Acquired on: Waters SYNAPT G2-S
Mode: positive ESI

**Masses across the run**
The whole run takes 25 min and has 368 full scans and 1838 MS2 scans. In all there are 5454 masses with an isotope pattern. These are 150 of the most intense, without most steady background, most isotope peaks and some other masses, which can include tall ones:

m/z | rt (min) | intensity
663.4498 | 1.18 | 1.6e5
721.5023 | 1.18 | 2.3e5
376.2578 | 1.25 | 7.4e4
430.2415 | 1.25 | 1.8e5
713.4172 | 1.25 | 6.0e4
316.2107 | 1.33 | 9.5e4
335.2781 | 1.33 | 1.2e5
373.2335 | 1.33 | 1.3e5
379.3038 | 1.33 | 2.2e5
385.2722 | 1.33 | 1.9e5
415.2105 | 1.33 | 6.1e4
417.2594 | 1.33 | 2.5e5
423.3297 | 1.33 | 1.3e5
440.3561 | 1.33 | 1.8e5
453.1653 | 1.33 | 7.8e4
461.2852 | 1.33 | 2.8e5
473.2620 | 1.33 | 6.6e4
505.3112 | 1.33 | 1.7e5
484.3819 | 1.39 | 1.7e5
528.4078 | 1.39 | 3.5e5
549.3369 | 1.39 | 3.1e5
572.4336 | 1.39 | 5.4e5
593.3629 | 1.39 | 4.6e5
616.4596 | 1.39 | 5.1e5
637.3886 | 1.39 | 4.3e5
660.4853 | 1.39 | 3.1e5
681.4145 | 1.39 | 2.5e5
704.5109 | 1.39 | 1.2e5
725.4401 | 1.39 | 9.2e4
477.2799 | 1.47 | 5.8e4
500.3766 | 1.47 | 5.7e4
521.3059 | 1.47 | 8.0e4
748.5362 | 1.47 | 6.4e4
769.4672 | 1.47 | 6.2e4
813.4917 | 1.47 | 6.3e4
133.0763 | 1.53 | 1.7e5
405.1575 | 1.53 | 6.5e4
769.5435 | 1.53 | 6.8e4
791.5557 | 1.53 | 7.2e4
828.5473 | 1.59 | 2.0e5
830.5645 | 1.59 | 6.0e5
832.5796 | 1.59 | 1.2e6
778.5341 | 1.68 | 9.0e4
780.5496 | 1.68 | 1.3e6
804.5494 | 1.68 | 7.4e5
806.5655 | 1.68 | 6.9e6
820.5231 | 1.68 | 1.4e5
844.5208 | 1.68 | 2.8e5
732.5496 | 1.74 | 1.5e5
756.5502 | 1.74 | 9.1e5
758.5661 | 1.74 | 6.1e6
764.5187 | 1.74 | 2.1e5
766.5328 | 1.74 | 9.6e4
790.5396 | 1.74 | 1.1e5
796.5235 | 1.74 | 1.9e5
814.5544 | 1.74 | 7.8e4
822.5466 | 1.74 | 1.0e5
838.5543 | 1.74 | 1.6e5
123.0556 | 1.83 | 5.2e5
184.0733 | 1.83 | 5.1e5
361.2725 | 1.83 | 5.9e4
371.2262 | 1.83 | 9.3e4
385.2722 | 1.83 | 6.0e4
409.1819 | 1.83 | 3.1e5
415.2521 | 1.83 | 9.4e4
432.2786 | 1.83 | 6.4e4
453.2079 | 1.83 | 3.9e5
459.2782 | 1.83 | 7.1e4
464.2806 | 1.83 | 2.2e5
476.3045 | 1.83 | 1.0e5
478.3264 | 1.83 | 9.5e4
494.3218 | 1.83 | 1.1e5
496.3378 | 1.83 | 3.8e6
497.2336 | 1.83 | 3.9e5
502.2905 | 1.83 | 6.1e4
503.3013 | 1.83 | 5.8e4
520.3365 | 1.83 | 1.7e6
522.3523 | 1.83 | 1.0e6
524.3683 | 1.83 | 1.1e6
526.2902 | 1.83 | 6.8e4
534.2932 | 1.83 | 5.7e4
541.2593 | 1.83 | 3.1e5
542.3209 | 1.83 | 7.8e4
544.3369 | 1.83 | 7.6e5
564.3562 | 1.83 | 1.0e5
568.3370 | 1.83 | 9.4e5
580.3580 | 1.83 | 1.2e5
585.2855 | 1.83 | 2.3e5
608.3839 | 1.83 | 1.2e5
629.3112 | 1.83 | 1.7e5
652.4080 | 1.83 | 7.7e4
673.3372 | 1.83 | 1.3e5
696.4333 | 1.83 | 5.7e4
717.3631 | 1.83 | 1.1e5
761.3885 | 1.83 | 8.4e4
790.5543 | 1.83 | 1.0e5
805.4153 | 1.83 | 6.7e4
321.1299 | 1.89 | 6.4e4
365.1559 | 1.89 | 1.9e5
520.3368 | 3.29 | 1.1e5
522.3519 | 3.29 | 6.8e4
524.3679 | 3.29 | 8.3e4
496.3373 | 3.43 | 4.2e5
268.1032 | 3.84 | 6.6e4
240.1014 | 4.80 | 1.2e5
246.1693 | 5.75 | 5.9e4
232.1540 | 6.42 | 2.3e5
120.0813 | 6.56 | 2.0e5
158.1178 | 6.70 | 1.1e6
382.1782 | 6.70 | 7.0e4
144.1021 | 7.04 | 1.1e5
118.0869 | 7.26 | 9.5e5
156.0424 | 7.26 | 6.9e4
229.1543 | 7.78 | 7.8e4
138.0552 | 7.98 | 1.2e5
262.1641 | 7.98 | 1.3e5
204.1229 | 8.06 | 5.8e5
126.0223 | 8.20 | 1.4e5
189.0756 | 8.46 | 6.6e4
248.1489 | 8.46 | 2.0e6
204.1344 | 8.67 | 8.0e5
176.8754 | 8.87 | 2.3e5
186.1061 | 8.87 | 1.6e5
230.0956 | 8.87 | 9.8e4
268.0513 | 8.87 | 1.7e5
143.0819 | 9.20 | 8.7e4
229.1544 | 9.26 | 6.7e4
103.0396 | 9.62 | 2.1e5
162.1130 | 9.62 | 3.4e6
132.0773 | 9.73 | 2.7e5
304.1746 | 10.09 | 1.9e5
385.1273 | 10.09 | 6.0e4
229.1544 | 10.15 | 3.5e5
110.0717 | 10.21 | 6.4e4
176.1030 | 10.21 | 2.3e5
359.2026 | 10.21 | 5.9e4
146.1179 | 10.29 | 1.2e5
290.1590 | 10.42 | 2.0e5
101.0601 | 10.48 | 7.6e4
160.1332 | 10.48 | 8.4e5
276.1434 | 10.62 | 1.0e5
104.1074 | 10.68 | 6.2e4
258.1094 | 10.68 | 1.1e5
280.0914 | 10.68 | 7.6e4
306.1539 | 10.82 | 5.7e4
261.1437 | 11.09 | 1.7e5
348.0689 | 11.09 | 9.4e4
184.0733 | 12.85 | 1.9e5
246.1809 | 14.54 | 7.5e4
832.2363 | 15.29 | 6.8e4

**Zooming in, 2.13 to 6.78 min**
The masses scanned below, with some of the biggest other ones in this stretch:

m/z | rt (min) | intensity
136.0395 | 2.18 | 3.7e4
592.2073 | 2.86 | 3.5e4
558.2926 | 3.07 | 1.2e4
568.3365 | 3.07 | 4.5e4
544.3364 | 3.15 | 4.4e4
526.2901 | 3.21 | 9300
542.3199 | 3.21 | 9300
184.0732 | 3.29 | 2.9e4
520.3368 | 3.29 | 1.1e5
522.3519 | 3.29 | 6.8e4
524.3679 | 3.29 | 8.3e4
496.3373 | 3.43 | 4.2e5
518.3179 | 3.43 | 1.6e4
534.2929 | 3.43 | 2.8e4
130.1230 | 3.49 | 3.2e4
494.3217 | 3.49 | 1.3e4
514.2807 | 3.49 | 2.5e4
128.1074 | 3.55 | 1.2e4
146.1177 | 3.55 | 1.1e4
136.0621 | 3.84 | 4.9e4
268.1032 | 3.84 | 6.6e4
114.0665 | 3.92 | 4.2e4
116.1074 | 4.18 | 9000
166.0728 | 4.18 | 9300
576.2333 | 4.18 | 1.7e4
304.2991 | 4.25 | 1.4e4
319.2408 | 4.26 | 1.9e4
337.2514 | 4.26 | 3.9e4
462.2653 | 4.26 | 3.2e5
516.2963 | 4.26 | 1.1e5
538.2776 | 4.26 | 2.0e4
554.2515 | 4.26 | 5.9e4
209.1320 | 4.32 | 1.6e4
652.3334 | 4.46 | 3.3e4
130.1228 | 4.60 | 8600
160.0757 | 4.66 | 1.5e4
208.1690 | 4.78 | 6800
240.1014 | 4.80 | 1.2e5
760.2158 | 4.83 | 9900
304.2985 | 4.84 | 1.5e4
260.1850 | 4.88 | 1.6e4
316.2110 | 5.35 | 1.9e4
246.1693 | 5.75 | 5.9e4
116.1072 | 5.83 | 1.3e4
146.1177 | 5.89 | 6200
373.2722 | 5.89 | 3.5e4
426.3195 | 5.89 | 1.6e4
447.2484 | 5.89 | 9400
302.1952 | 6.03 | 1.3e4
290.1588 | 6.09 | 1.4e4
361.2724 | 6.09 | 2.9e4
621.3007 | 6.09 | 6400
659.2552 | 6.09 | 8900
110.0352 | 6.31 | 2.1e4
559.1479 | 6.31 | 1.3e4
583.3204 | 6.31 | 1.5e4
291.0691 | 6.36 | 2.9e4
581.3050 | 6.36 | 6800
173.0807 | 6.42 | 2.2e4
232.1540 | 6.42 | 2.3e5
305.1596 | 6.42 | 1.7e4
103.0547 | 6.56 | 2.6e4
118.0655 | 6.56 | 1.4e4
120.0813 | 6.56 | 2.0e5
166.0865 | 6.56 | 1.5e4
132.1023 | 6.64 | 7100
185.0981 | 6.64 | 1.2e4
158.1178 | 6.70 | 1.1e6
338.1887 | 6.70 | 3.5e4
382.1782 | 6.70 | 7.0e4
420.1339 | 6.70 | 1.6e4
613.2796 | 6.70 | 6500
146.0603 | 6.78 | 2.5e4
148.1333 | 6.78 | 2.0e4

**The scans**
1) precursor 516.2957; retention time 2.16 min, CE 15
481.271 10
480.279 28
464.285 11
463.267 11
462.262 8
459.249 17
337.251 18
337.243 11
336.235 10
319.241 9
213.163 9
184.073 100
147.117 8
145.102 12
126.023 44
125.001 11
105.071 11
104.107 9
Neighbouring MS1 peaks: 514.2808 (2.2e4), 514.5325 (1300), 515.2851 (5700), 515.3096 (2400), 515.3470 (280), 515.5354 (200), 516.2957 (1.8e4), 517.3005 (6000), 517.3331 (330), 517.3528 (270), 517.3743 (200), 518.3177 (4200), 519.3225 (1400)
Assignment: Precursor loses 2 H2O to 480.279, C6H12O6 to 336.235. Fragments with one fitting formula: 147.117 C11H15+, 145.102 C11H13+, 105.071 C8H9+, 104.107 C5H14NO+.

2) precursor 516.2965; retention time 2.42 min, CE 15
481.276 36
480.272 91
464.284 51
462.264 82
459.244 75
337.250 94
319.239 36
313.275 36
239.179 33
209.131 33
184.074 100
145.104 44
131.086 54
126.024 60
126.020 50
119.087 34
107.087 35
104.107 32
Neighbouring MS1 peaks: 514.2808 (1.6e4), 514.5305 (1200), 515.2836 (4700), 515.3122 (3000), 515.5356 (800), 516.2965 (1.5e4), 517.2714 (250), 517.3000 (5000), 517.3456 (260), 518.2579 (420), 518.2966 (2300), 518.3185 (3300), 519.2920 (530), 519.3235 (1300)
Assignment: Fragments with one fitting formula: 131.086 C10H11+, 104.107 C5H14NO+. Often a marker: 104.107 (choline); isomers are possible.

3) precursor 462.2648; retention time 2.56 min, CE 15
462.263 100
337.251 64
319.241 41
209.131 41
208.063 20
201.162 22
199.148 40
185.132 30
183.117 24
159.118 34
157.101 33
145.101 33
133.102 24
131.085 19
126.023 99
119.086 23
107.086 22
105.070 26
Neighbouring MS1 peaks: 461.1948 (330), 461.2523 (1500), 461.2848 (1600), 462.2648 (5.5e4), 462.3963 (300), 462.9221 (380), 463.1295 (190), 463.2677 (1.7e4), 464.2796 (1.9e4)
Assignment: Tentative composition C26H40NO4S+. (p = 0.64).
Annotated peaks:
  105.070 C8H9+
  107.086 C8H11+
  119.086 C9H11+
  126.023 C2H8NO3S+
  131.085 C10H11+
  133.102 C10H13+
  145.101 C11H13+
  157.101 C12H13+
  159.118 C12H15+
  183.117 C14H15+
  185.132 C14H17+
  199.148 C15H19+
  208.063 C7H14NO4S+
  319.241 C24H31+
  337.251 C24H33O+
  462.263 precursor

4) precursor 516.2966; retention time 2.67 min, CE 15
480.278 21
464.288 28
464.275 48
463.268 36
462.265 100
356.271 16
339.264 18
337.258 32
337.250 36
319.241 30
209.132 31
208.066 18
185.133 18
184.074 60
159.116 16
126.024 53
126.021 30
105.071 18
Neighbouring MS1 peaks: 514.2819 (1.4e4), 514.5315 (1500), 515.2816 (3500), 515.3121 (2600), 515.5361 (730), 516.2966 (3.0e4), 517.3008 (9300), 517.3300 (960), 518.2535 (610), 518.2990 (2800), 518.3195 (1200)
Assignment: Precursor loses 2 H2O to 480.278, 3 H2O to 462.265. Fragments with one fitting formula: 105.071 C8H9+.

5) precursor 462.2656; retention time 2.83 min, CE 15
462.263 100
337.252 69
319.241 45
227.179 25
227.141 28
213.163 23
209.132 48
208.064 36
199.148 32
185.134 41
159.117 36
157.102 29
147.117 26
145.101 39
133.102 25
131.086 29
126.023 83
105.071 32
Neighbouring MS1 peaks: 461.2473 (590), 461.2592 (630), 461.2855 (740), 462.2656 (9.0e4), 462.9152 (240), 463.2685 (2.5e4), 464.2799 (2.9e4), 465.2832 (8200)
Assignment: Candidate ion formulas, none certain: C26H40NO4S+ 0.60. If C26H40NO4S+: peaks explained: 337.252 C24H33O+, 319.241 C24H31+, 227.179 C17H23+, 213.163 C16H21+, 209.132 C16H17+, 208.064 C7H14NO4S+, 199.148 C15H19+, 185.134 C14H17+, 159.117 C12H15+, 157.102 C12H13+, 147.117 C11H15+, 145.101 C11H13+, 133.102 C10H13+, 131.086 C10H11+, 126.023 C2H8NO3S+, 105.071 C8H9+.

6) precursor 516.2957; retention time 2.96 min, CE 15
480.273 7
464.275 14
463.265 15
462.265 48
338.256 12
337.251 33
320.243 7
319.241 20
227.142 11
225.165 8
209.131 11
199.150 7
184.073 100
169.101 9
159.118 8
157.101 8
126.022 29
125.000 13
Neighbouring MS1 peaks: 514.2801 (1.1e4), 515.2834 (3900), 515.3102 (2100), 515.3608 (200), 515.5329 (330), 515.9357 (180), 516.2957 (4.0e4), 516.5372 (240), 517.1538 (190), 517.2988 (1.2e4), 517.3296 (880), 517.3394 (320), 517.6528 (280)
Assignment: Formula C26H45NO7S ([M+H]+), rings plus double bonds: 5. No structure assigned.
Annotated peaks:
  126.022 C2H8NO3S+
  157.101 C12H13+
  159.118 C12H15+
  169.101 C13H13+
  225.165 C17H21+
  227.142 C16H19O+
  319.241 C24H31+
  337.251 C24H33O+

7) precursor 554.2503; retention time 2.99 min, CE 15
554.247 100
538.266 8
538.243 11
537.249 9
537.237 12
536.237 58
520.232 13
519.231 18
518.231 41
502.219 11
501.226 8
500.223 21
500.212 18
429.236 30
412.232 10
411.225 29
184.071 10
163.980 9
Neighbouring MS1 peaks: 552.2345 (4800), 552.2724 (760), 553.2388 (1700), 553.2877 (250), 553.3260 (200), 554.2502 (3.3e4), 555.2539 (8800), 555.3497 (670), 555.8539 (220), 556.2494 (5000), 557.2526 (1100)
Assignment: Comes out with scan 6, and together they fit one molecule, C26H45NO7S, as [M+H]+ there and [M+K]+ here. From this scan alone: Precursor loses 2 H2O to 518.231, 3 H2O to 500.223.

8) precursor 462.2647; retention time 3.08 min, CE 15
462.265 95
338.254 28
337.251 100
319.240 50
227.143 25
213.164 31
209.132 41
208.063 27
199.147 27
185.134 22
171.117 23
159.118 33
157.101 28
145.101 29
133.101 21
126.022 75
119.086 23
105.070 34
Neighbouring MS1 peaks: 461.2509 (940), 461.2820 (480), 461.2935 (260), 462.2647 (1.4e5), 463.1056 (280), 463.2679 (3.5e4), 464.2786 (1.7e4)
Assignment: Tentative composition C26H40NO4S+. (p = 0.80).
Annotated peaks:
  105.070 C8H9+
  119.086 C9H11+
  126.022 C2H8NO3S+
  133.101 C10H13+
  145.101 C11H13+
  157.101 C12H13+
  159.118 C12H15+
  171.117 C13H15+
  199.147 C15H19+
  208.063 C7H14NO4S+
  209.132 C16H17+
  213.164 C16H21+
  227.143 C16H19O+
  462.265 precursor

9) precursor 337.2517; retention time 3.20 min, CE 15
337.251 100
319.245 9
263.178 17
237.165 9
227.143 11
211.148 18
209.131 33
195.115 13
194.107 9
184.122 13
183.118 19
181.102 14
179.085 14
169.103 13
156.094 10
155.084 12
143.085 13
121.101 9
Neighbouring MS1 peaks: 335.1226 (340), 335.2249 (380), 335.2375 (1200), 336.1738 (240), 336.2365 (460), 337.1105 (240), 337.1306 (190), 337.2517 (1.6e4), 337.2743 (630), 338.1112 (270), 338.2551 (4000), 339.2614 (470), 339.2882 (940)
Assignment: This mass peaks at the same time as that of scan 6, whose fragments include this mass, so it may be a piece formed before the scan. From this scan alone: Tentative composition C24H33O+. (p = 0.59).
Annotated peaks:
  121.101 C9H13+
  143.085 C11H11+
  156.094 C12H12+•
  169.103 C13H13+
  179.085 C14H11+
  181.102 C14H13+
  183.118 C14H15+
  211.148 C16H19+
  227.143 C16H19O+
  237.165 C18H21+
  263.178 C20H23+ (loss of C4H10O)
  337.251 precursor

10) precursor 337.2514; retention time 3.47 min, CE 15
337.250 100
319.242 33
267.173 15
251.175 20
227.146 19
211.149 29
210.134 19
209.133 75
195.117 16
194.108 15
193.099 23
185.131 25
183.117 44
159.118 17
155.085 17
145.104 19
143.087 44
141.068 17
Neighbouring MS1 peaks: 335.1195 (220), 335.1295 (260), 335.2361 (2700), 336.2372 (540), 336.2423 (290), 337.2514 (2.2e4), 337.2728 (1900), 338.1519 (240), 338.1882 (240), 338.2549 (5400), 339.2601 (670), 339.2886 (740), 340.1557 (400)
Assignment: This mass peaks at the same time as that of scan 6, whose fragments include this mass, so it may be a piece broken off in the ion source. Going by this scan only: Tentative composition C24H33O+. This scan alone may not settle the call. (p = 0.82).
Annotated peaks:
  143.087 C11H11+
  155.085 C12H11+
  159.118 C12H15+
  183.117 C14H15+
  194.108 C15H14+•
  195.117 C15H15+
  209.133 C16H17+
  211.149 C16H19+
  267.173 C19H23O+ (loss of C5H10)
  319.242 C24H31+ (loss of H2O)
  337.250 precursor

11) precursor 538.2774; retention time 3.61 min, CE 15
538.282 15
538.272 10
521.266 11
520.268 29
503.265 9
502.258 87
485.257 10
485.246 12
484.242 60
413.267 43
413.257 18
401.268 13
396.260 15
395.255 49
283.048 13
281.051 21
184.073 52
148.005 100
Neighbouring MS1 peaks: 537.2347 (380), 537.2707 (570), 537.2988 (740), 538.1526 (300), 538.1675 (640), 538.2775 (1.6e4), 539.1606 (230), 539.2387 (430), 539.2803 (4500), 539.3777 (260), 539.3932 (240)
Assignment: This mass peaks at the same time as that of scan 6, and the two masses fit one molecule, C26H45NO7S, as [M+H]+ there and [M+Na]+ here. From this scan alone: Precursor loses H2O to 520.268, 2 H2O to 502.258.

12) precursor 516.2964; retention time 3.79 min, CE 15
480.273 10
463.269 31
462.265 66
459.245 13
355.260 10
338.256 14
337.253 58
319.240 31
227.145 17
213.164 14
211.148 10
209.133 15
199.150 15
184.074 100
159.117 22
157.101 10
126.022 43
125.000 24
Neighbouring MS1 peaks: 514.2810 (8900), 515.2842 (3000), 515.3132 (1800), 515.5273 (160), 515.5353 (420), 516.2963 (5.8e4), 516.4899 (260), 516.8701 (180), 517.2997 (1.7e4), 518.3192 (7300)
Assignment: Best formula C26H45NO7S as [M+H]+; not identified further.
Annotated peaks:
  126.022 C2H8NO3S+
  157.101 C12H13+
  159.117 C12H15+
  199.150 C15H19+
  209.133 C16H17+
  211.148 C16H19+
  213.164 C16H21+
  227.145 C16H19O+
  337.253 C24H33O+

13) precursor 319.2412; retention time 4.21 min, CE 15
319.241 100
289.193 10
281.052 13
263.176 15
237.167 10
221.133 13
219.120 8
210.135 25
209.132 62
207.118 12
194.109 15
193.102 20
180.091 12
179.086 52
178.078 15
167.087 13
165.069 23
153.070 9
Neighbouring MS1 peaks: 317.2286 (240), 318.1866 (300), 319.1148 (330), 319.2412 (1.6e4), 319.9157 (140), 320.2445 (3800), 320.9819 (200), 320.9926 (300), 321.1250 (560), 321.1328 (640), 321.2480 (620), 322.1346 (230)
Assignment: This mass peaks at the same time as that of scan 6, which has this ion among its fragments, so it may be a piece formed before the scan. Going by this scan only: Tentative composition C24H31+. Another ion of the same compound would help confirm this. (p = 0.81).
Annotated peaks:
  153.070 C12H9+
  165.069 C13H9+
  167.087 C13H11+
  178.078 C14H10+•
  179.086 C14H11+
  193.102 C15H13+
  194.109 C15H14+•
  207.118 C16H15+
  209.132 C16H17+
  221.133 C17H17+ (loss of C7H14)
  319.241 precursor

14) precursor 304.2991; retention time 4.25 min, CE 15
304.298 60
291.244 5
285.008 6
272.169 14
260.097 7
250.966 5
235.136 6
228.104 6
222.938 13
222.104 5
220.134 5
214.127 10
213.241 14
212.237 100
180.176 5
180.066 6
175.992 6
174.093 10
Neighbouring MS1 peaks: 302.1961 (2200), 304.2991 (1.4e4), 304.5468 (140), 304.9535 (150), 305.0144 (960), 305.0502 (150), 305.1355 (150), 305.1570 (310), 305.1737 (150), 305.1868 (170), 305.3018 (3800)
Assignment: Candidate ion formulas, none certain: C21H38N+ 0.14.

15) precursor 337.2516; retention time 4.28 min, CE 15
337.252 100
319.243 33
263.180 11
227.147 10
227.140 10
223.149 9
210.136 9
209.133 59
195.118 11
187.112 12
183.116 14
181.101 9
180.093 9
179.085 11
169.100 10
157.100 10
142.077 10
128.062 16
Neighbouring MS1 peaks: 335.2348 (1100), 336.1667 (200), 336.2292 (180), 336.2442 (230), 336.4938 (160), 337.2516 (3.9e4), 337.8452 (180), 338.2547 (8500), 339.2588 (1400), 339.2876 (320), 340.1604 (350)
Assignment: This mass peaks at the same time as that of scan 6, whose fragments include this mass, so it may be a piece formed before the scan. From this scan alone: Tentative composition C24H33O+. (p = 0.63).
Annotated peaks:
  128.062 C10H8+•
  179.085 C14H11+
  180.093 C14H12+•
  181.101 C14H13+
  183.116 C14H15+
  187.112 C13H15O+
  195.118 C15H15+
  209.133 C16H17+
  223.149 C17H19+
  263.180 C20H23+ (loss of C4H10O)
  319.243 C24H31+ (loss of H2O)
  337.252 precursor

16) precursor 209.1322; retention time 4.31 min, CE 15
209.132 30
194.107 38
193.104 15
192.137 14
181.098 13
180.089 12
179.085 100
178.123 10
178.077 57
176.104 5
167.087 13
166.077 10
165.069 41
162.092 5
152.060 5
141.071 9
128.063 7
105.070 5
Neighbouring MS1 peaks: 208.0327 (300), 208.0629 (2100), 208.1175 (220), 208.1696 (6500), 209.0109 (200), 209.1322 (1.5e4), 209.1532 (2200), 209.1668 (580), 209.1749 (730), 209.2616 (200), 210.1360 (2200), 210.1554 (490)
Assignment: This mass peaks at the same time as that of scan 12, which has this ion among its fragments, so it may be a piece broken off in the ion source. Without that clue: Tentative composition C16H17+. Another ion of the same compound would help confirm this.

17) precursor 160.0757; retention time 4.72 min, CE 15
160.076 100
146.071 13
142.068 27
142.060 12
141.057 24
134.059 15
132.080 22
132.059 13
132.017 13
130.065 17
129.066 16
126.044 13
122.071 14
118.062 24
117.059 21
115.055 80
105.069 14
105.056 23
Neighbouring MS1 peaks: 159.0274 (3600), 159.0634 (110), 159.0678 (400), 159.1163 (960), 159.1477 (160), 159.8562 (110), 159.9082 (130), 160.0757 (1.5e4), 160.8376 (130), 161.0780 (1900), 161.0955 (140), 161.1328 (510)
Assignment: Ion formula C10H10NO+; adduct and structure open.

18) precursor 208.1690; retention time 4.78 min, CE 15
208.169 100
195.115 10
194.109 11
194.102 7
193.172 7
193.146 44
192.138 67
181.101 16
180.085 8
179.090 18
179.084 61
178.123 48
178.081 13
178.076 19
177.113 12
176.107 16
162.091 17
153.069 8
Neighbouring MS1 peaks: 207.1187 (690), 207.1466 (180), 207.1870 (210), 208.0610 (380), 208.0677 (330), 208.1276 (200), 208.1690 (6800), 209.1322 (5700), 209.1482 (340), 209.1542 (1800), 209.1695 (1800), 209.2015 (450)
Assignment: C13H22NO+; most likely C13H21NO as [M+H]+. No structure assigned.

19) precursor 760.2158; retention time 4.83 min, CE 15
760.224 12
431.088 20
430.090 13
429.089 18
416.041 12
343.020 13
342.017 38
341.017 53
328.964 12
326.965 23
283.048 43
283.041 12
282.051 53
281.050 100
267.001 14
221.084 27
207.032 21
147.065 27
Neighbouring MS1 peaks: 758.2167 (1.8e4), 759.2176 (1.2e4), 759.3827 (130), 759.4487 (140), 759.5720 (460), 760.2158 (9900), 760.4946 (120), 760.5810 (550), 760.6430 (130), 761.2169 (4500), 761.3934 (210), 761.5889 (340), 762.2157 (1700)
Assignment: Reads as siloxane background ion. (p = 0.95)

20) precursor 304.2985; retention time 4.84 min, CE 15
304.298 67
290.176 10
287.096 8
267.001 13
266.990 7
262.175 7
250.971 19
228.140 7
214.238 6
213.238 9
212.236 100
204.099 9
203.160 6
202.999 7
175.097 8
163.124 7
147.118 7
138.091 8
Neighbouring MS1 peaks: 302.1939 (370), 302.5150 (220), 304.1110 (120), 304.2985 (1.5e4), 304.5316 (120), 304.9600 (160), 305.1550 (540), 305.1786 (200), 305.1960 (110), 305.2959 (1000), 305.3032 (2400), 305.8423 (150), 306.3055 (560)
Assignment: [M]+ of C21H38N; a weak lead is Benzododecinium, CCCCCCCCCCCC[N+](C)(C)Cc1ccccc1 or something close to it. (p = 0.58). Class: Benzene and substituted derivatives.
Annotated peaks:
  147.118 C11H15+
  212.236 C14H30N+ (loss of C7H8)
  304.298 precursor

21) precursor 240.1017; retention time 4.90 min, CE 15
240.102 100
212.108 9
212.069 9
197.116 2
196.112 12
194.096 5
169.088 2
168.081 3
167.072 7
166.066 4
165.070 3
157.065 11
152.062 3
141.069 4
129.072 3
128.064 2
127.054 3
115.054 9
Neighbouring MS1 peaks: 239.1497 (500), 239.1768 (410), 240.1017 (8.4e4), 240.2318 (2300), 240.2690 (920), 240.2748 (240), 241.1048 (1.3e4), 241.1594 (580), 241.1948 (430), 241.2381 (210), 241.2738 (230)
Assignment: Tentative composition C15H14NO2+. (p = 0.77).
Annotated peaks:
  115.054 C9H7+
  127.054 C10H7+
  141.069 C11H9+ (loss of C4H5NO2)
  152.062 C12H8+•
  157.065 C11H9O+ (loss of C4H5NO)
  165.070 C13H9+ (loss of C2H5NO2)
  166.066 C12H8N+ (loss of C3H6O2)
  167.072 C12H9N+•
  168.081 C12H10N+ (loss of C3H4O2)
  169.088 C12H11N+•
  194.096 C14H12N+ (loss of CH2O2)
  196.112 C14H14N+ (loss of CO2)
  212.108 C14H14NO+ (loss of CO)
  240.102 precursor

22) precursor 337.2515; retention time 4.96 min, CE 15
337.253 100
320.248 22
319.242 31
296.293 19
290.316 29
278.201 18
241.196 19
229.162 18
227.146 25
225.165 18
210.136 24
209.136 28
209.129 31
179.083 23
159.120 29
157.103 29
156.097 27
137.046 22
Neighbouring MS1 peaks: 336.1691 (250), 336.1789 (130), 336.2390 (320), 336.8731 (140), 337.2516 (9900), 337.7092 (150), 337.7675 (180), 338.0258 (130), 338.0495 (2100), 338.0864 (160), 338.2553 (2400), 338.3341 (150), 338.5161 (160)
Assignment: This mass peaks at the same time as that of scan 6, whose fragments include this mass, so it may be a piece broken off in the ion source. Going by this scan only: Tentative composition C24H33O+. Another ion of the same compound would help confirm this. Some main peaks are unassigned, so the spectrum may be mixed.

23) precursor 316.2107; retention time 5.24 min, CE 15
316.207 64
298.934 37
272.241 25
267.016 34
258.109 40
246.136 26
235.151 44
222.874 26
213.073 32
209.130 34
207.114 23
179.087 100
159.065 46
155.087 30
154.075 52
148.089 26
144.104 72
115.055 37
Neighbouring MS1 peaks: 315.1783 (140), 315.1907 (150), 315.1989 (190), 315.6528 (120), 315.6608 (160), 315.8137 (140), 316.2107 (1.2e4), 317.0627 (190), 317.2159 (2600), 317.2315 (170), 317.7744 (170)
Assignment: Fragments with one fitting formula: 155.087 C12H11+, 115.055 C9H7+.

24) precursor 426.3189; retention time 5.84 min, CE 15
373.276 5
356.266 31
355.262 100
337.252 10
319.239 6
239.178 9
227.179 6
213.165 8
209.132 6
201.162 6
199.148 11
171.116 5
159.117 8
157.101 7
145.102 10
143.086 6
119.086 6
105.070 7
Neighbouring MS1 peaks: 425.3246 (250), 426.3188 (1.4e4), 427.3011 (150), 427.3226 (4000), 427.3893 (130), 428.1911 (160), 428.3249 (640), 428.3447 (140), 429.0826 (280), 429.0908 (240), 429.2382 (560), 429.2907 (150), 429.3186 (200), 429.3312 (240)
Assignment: cholic acid, CC(CCC(=O)O)C1CCC2C3C(O)CC4CC(O)CCC4(C)C3CC(O)C12C or a close isomer (C24H40O5, [M+NH4]+). (p = 0.96).
Chance of each structure for C24H40O5 [M+NH4]+:
  cholic acid, CC(CCC(=O)O)C1CCC2C3C(O)CC4CC(O)CCC4(C)C3CC(O)C12C (0.41)
  CC(CCC(=O)O)C1C(O)CC2C3C(O)CC4CCCCC4(C)C3CC(O)C21C (0.06)
  CC(CCC(=O)O)C1CC(O)C2C3CCC4CC(O)CCC4(C)C3C(O)CC12C (0.06)
  avicholic acid, CC(CCC(=O)O)C1C(O)CC2C3C(O)CC4CC(O)CCC4(C)C3CCC21C (0.05)
  CC(CCC(=O)O)C1CCC2C3C(O)CC4CC(O)CCC4(C)C3C(O)CC12C (0.03)
  other (0.39)
Annotated peaks:
  105.070 C8H9+
  119.086 C9H11+
  143.086 C11H11+
  145.102 C11H13+
  157.101 C12H13+
  159.117 C12H15+
  171.116 C13H15+
  199.148 C15H19+
  209.132 C16H17+
  213.165 C16H21+
  227.179 C17H23+
  337.252 C24H33O+
  355.262 C24H35O2+
  373.276 C24H37O3+ (loss of 2 H2O + NH3)

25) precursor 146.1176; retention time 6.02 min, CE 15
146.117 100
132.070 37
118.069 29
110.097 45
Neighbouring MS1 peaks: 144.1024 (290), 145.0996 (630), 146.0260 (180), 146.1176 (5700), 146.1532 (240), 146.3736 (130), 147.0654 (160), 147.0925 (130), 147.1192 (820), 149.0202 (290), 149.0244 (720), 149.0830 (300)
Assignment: Tentative composition C7H16NO2+.

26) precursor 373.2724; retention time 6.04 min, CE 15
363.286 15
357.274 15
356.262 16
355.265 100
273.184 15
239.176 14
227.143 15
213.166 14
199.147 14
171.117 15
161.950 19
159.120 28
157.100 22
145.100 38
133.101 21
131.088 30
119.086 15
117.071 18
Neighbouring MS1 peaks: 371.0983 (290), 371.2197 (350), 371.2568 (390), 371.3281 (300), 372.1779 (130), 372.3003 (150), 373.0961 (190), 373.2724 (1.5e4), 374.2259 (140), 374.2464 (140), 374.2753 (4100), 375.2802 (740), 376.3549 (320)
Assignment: Elutes with scan 24, and the two masses fit one molecule, C24H40O5, as [M+NH4]+ there and [M+H-2H2O]+ here. So this ion is probably C24H37O3+.

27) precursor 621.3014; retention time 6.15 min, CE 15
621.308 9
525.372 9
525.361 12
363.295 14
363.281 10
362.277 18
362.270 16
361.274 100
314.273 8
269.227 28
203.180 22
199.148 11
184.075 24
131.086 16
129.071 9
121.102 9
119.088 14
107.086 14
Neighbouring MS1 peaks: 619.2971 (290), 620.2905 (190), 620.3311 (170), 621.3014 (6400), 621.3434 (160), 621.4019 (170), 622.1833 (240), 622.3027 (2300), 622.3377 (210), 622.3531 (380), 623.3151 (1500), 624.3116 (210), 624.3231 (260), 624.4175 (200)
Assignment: Probably LPI 20:4, C29H49O12P, as [M+H]+. (p = 0.75).
Annotated peaks:
  107.086 C8H11+
  121.102 C9H13+
  129.071 C10H9+
  131.086 C10H11+
  199.148 C15H19+
  203.180 C15H23+
  269.227 C20H29+
  361.274 C23H37O3+
  621.308 precursor

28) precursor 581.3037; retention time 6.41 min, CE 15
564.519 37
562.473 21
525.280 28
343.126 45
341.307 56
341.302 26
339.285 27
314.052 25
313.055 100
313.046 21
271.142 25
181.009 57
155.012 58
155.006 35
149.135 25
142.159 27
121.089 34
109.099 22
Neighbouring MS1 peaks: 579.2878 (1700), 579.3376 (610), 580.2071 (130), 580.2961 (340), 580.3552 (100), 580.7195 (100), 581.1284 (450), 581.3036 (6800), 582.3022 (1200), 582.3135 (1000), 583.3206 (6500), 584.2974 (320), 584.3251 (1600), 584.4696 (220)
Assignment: Fragments with one fitting formula: 142.159 C9H20N+.

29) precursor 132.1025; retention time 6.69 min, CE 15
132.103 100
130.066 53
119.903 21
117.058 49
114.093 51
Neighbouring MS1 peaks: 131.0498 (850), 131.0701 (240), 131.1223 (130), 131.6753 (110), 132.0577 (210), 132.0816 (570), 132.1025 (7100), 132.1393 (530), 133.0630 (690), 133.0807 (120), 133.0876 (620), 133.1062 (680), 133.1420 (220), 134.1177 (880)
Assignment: Ion formula C6H14NO2+; adduct and structure open. This scan alone may not settle the call.

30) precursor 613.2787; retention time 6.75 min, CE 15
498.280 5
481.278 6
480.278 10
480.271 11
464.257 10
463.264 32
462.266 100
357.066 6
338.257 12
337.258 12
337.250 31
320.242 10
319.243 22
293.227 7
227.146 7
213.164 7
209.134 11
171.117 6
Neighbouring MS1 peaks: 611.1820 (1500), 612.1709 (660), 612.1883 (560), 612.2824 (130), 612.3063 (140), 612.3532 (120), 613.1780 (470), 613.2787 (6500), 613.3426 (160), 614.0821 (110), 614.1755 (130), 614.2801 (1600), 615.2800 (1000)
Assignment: [M+NH4]+ of C26H45NO10S2; a weak lead is 3-Sulfocholyltaurine, CC(CCC(=O)NCCS(=O)(=O)O)C1CCC2C3C(O)CC4CC(OS(=O)(=O)O)CCC4(C)C3CC(O)C12C or something close to it. (p = 0.52). Class: Steroids and steroid derivatives.
Chance of each structure for C26H45NO10S2 [M+NH4]+:
  3-Sulfocholyltaurine, CC(CCC(=O)NCCS(=O)(=O)O)C1CCC2C3C(O)CC4CC(OS(=O)(=O)O)CCC4(C)C3CC(O)C12C (0.27)
  CC(CCC(=O)NCCS(=O)(=O)O)C1CCC2C3C(OS(=O)(=O)O)CC4CC(O)CCC4(C)C3CC(O)C12C (0.14)
  CC(CCC(=O)NCCS(=O)(=O)O)C1CCC2C3C(O)CC4CC(O)CCC4(C)C3CC(OS(=O)(=O)O)C12C (in silico) (0.03)
  other (0.56)
Annotated peaks:
  171.117 C13H15+
  209.134 C16H17+
  213.164 C16H21+
  227.146 C13H23OS+
  338.257 C19H34N2O3+•
  357.066 C12H21O8S2+
  480.278 C22H42NO10+

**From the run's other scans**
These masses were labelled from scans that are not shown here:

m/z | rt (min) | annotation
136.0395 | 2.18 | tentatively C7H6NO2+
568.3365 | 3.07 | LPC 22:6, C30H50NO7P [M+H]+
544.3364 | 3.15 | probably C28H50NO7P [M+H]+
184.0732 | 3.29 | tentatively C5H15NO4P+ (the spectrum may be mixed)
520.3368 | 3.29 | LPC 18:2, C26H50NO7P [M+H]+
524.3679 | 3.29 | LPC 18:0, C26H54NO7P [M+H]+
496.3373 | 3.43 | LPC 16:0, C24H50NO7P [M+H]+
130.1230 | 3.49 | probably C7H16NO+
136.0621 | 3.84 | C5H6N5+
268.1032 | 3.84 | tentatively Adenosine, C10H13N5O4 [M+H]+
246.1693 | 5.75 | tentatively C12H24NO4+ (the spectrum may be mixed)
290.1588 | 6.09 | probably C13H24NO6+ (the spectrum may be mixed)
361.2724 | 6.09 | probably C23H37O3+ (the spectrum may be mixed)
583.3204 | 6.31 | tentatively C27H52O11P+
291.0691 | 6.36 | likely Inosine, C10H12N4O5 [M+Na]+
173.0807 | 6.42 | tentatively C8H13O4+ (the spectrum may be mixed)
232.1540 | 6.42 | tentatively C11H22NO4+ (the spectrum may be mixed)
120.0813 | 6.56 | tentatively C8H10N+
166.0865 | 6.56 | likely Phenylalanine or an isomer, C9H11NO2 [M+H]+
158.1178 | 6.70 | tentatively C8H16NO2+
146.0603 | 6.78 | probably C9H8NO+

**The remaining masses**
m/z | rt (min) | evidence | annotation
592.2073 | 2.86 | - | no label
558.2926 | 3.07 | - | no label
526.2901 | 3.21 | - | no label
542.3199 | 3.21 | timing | probably [M+Na]+ of the molecule that gives 520.3368 (LPC 18:2)
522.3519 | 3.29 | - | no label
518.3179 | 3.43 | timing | probably [M+Na]+ of the molecule that gives 496.3373 (LPC 16:0)
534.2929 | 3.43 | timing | probably [M+K]+ of the molecule that gives 496.3373 (LPC 16:0)
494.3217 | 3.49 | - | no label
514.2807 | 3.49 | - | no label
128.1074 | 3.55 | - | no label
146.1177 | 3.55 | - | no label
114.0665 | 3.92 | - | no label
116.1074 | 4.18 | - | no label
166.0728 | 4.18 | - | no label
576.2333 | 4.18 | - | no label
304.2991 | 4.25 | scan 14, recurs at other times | no label (perhaps background, or a peak's tail)
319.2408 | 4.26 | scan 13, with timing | C24H31+, probably an in-source fragment of the molecule that gives 462.2653 (tentatively C26H40NO4S+)
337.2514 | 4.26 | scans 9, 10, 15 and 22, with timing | C24H33O+, probably an in-source fragment of the molecule that gives 462.2653 (tentatively C26H40NO4S+)
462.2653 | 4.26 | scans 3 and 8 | tentatively C26H40NO4S+
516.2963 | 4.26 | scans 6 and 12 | probably C26H45NO7S [M+H]+
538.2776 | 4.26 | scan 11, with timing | probably [M+Na]+ of the molecule that gives 516.2963 (C26H45NO7S)
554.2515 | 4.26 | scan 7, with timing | probably [M+K]+ of the molecule that gives 516.2963 (C26H45NO7S)
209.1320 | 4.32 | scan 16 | tentatively C16H17+
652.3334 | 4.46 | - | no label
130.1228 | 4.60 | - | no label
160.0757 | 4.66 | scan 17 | probably C10H10NO+
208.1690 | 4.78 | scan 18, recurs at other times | probably C13H21NO [M+H]+ (perhaps background, or a peak's tail)
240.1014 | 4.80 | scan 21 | tentatively C15H14NO2+
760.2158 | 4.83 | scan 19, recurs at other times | probably a siloxane background ion (perhaps background, or a peak's tail)
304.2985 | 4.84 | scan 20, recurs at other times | tentatively Benzododecinium or an isomer, C21H38N [M]+, usually a lab contaminant (perhaps background, or a peak's tail)
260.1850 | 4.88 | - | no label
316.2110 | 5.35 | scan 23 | no label
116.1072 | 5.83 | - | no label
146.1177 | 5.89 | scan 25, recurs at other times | tentatively C7H16NO2+ (perhaps background, or a peak's tail)
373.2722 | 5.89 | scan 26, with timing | probably [M+H-2H2O]+ of the molecule that gives 426.3195 (cholic acid or an isomer)
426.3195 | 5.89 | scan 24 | cholic acid or an isomer, C24H40O5 [M+NH4]+
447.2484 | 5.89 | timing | probably [M+K]+ of the molecule that gives 426.3195 (cholic acid or an isomer)
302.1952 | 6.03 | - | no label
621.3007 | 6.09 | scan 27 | likely LPI 20:4, C29H49O12P [M+H]+
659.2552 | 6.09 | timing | probably [M+K]+ of the molecule that gives 621.3007 (likely LPI 20:4)
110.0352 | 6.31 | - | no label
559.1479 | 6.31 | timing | probably [2M+Na]+ of the molecule that gives 291.0691 (likely Inosine)
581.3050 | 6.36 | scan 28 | no label
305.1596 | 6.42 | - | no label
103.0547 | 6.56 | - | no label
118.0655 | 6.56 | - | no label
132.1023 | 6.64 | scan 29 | probably C6H14NO2+
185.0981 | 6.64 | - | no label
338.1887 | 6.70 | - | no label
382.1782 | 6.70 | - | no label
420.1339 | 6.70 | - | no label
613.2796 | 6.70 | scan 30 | tentatively 3-Sulfocholyltaurine or an isomer, C26H45NO10S2 [M+NH4]+
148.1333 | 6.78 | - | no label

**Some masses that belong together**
- At 3.29 min, 2 masses probably come from one molecule, LPC 18:2 (C26H50NO7P): 520.3368 [M+H]+ and 542.3199 [M+Na]+.
- At 3.43 min, 3 masses probably come from one molecule, LPC 16:0 (C24H50NO7P): 496.3373 [M+H]+, 518.3179 [M+Na]+ and 534.2929 [M+K]+.
- At 4.26 min, 3 masses probably come from one molecule, C26H45NO7S: 516.2963 [M+H]+, 538.2776 [M+Na]+ and 554.2515 [M+K]+.
- At 5.89 min, 3 masses probably come from one molecule, cholic acid or an isomer (C24H40O5): 426.3195 [M+NH4]+, 447.2484 [M+K]+ and 373.2722 [M+H-2H2O]+.
- At 6.09 min, 2 masses probably come from one molecule, likely LPI 20:4 (C29H49O12P): 621.3007 [M+H]+ and 659.2552 [M+K]+.
- At 6.36 min, 2 masses probably come from one molecule, likely Inosine (C10H12N4O5): 291.0691 [M+Na]+ and 559.1479 [2M+Na]+.